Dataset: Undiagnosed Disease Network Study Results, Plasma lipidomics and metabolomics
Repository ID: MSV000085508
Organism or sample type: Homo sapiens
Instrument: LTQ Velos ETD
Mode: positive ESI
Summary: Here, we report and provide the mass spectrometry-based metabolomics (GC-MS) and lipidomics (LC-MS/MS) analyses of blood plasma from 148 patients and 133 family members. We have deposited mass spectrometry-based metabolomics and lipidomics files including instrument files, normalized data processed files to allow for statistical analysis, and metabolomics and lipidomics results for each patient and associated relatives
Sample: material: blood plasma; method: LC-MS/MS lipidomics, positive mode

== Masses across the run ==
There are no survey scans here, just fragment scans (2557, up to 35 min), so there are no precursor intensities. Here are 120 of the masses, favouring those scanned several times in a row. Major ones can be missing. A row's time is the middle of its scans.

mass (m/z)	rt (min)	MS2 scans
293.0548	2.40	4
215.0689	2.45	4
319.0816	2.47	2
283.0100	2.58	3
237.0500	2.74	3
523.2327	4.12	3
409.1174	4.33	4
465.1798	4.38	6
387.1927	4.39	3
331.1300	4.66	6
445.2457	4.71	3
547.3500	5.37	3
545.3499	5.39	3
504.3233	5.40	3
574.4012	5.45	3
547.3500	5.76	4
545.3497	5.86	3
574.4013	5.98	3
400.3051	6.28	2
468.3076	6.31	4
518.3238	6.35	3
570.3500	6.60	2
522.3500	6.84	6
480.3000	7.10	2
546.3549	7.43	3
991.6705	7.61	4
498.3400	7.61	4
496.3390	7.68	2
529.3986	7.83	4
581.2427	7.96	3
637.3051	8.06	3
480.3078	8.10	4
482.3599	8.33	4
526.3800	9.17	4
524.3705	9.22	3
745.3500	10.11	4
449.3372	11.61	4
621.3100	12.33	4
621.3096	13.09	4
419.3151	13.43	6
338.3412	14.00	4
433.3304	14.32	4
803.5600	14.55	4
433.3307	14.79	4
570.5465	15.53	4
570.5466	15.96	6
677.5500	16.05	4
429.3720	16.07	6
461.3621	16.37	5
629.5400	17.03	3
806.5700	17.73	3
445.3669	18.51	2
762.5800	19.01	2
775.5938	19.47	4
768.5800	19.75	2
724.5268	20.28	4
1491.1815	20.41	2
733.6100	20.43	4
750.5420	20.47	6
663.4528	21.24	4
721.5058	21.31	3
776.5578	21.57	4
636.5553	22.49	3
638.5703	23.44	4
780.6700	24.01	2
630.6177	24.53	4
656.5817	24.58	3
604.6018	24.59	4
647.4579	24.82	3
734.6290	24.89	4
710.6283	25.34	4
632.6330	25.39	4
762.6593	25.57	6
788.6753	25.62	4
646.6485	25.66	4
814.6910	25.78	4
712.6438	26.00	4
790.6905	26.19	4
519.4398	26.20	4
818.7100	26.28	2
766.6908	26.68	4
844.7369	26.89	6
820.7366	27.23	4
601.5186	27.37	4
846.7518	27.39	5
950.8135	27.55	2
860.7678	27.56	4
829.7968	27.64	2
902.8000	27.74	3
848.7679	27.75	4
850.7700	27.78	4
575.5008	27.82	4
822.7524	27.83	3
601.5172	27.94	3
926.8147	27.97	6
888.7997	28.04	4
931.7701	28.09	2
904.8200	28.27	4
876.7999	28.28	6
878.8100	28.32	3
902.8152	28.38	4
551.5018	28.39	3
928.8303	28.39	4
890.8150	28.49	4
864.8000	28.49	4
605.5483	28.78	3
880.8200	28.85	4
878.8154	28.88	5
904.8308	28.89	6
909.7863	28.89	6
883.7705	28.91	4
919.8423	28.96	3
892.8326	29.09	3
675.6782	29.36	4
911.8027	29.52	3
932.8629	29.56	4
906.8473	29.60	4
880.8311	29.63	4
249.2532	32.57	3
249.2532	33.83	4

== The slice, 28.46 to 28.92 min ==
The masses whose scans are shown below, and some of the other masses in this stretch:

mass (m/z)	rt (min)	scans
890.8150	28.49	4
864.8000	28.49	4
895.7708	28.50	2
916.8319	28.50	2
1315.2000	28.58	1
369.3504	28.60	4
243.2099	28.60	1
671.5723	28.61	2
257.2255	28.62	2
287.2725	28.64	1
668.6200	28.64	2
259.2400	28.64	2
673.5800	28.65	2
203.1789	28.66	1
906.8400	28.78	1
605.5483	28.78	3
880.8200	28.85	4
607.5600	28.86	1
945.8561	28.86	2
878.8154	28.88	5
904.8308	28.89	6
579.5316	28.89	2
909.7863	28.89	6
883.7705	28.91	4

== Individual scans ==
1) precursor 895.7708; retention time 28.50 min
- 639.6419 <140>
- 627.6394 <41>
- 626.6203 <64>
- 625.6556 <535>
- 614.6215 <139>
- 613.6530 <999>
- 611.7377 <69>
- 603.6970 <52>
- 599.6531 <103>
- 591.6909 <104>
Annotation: The ion is C56H104NaO6+. This scan alone may not settle the call.

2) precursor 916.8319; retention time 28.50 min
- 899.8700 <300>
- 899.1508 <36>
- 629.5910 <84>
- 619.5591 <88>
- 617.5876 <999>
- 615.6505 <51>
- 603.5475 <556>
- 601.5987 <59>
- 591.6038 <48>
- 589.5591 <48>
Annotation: Ion formula probably C58H110NO6+.
Peak formulas, by exact mass: 617.5876 C41H77O3+

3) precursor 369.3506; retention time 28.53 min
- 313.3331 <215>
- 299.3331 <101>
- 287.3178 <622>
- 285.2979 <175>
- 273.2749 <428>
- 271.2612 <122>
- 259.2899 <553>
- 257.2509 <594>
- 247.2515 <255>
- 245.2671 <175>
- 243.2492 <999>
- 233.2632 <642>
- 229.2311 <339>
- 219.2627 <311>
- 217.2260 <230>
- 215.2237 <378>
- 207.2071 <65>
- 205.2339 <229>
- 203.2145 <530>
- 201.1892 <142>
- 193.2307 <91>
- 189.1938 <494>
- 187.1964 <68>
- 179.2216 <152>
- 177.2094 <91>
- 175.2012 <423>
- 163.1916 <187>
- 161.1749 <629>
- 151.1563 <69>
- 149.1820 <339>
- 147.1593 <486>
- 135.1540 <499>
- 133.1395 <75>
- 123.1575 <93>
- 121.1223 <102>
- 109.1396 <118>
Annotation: The ion is C27H45+. This scan alone may not settle the call. Much of the strong signal is not assigned to this ion.

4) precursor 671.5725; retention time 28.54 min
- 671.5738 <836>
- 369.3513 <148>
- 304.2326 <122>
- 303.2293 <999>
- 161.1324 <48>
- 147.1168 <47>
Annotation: A weak lead: CE 18:2, C45H76O2, [M+Na]+. Estimated probability 0.58.
Peak formulas, by exact mass: 147.1168 C11H15+; 161.1324 C12H17+; 303.2293 C18H32NaO2+; 369.3513 C27H45+; 671.5738 precursor

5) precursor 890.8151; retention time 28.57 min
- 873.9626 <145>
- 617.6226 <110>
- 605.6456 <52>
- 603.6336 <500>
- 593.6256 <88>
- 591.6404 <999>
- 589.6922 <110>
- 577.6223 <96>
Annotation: Ion formula probably C56H108NO6+. This scan alone may not settle the call.

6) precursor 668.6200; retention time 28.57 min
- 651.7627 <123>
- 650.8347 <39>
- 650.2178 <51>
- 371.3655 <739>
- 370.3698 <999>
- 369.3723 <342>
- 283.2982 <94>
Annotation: Ion formula probably C41H82NO5+. This scan alone may not settle the call.

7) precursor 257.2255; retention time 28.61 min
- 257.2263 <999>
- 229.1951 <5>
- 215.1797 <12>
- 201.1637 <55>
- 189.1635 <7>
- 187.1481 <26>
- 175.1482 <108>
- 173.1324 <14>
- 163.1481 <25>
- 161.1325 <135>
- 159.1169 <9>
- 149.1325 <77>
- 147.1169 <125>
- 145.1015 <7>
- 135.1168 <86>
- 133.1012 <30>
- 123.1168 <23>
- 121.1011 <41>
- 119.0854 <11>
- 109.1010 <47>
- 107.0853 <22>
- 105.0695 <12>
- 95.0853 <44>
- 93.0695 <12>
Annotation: The ion is C19H29+. Estimated probability 1.00.
Structure candidates, most likely first: Androstane-3,17-diol, CC12CCC3C(CCC4CC(O)CCC43C)C1CCC2O as [M+H-2H2O]+, p=0.17; CC12CCCC1C1CC=C3CC(O)CCC3(C)C1CC2 as [M+H-H2O]+, p=0.09; CC12CCCC=C1CCC1C2CCC2(C)C(O)CCC12 as [M+H-H2O]+, p=0.09; none of these, p=0.65
Peak formulas, by exact mass: 93.0695 C7H9+; 95.0853 C7H11+; 105.0695 C8H9+; 107.0853 C8H11+; 109.1010 C8H13+; 119.0854 C9H11+; 121.1011 C9H13+; 123.1168 C9H15+; 133.1012 C10H13+; 135.1168 C10H15+; 145.1015 C11H13+; 147.1169 C11H15+; 149.1325 C11H17+; 159.1169 C12H15+ (loss of C7H14); 161.1325 C12H17+ (loss of C7H12); 163.1481 C12H19+ (loss of C7H10); 173.1324 C13H17+ (loss of C6H12); 175.1482 C13H19+ (loss of C6H10); 187.1481 C14H19+ (loss of C5H10); 189.1635 C14H21+ (loss of C5H8); 201.1637 C15H21+ (loss of C4H8); 215.1797 C16H23+ (loss of C3H6); 257.2263 precursor

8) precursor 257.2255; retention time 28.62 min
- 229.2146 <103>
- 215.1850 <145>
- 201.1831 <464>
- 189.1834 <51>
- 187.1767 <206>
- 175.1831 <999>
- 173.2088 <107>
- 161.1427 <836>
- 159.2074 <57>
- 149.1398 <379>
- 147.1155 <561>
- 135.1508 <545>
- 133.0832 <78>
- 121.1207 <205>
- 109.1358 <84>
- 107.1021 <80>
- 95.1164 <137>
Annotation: The ion is C19H29+. This scan alone may not settle the call. Much of the strong signal is not assigned to this ion.

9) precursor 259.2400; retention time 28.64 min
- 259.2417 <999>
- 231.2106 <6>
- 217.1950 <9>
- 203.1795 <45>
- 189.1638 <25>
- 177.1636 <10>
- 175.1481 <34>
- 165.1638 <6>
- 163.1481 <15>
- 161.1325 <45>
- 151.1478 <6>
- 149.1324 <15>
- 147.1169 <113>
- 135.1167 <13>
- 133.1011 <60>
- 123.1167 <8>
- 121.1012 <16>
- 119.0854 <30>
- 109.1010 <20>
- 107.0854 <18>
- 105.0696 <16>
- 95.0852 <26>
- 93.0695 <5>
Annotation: Low-mass fragments fit 165.1638 C12H21+, 151.1478 C11H19+, 149.1324 C11H17+, 135.1167 C10H15+, 133.1011 C10H13+, 123.1167 C9H15+, 119.0854 C9H11+, 109.1010 C8H13+, 107.0854 C8H11+, 105.0696 C8H9+, 95.0852 C7H11+. No confident formula. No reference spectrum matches.

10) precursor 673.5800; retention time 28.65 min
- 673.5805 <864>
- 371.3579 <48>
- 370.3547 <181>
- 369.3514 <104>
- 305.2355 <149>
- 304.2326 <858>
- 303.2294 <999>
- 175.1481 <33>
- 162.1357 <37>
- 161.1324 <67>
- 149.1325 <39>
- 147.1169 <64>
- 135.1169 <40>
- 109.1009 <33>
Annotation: The ion is C45H76NaO2+. What was isolated is the M+2 isotope of that ion.

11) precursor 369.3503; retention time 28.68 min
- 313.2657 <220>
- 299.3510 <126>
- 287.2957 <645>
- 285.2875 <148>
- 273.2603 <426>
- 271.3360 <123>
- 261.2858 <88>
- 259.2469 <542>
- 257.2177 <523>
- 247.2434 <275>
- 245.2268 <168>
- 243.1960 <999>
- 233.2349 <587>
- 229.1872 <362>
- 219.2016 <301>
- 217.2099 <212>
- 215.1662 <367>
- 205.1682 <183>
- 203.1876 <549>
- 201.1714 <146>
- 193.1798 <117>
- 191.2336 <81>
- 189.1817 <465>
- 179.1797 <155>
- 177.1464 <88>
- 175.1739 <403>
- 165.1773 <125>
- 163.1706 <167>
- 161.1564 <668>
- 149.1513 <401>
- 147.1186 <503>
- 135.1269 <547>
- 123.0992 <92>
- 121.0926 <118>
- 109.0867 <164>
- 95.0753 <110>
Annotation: Ion formula probably C27H45+. This scan alone may not settle the call. Much of the strong signal is not assigned to this ion.

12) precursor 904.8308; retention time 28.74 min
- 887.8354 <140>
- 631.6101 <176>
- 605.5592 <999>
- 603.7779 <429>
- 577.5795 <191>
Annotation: Ion formula probably C57H110NO6+.

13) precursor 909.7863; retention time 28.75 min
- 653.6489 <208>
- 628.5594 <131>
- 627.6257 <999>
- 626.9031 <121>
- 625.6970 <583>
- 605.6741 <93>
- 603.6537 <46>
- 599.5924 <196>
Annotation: The ion is C57H106NaO6+. This scan alone may not settle the call.

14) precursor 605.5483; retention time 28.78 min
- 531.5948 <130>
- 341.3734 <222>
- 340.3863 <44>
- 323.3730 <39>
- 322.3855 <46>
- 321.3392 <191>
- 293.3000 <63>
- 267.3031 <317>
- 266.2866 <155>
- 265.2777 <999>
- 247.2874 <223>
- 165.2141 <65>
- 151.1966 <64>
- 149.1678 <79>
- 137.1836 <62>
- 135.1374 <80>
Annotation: Ion formula probably C39H73O4+. This scan alone may not settle the call.

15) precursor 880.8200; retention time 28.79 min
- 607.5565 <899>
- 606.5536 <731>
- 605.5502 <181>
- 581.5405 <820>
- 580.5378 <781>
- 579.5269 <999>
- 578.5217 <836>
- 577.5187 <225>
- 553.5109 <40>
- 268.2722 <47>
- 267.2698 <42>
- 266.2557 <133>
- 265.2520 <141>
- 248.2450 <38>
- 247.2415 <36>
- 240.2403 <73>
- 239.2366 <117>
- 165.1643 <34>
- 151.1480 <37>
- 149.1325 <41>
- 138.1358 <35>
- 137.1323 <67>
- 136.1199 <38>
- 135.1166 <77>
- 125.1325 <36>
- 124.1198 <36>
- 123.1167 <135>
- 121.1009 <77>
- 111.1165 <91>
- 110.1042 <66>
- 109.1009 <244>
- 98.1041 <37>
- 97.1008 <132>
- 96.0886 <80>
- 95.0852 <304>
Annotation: Ion formula probably C55H108NO6+. What was isolated is the M+2 isotope of that ion.

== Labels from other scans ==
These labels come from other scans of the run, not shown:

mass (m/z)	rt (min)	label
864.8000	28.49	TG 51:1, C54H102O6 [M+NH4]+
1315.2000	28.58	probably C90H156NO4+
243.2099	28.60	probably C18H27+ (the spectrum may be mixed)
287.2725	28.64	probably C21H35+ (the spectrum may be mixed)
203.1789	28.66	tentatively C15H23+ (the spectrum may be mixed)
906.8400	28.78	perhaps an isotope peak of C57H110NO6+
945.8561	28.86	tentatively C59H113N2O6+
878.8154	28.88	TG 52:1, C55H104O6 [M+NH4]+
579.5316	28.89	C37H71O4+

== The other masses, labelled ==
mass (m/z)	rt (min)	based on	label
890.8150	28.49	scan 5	tentatively C56H108NO6+
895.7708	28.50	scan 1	probably C56H104NaO6+
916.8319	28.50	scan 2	tentatively C58H110NO6+
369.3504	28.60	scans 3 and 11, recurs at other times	probably C27H45+ (the spectrum may be mixed) (perhaps background, or a peak's tail)
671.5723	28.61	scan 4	tentatively CE 18:2, C45H76O2 [M+Na]+
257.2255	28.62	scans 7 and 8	C19H29+
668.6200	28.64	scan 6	tentatively C41H82NO5+
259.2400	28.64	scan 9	unassigned
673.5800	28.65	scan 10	perhaps an isotope peak of C45H76NaO2+
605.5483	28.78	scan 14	tentatively C39H73O4+
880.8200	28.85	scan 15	perhaps an isotope peak of C55H108NO6+
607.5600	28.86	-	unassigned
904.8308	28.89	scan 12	tentatively C57H110NO6+
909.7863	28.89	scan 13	probably C57H106NaO6+
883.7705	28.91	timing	probably [M+Na]+ of the molecule that gives 878.8154 (TG 52:1)

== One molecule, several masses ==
- At 28.88 min, 2 masses probably come from one molecule, TG 52:1 (C55H104O6): 878.8154 [M+NH4]+ and 883.7705 [M+Na]+.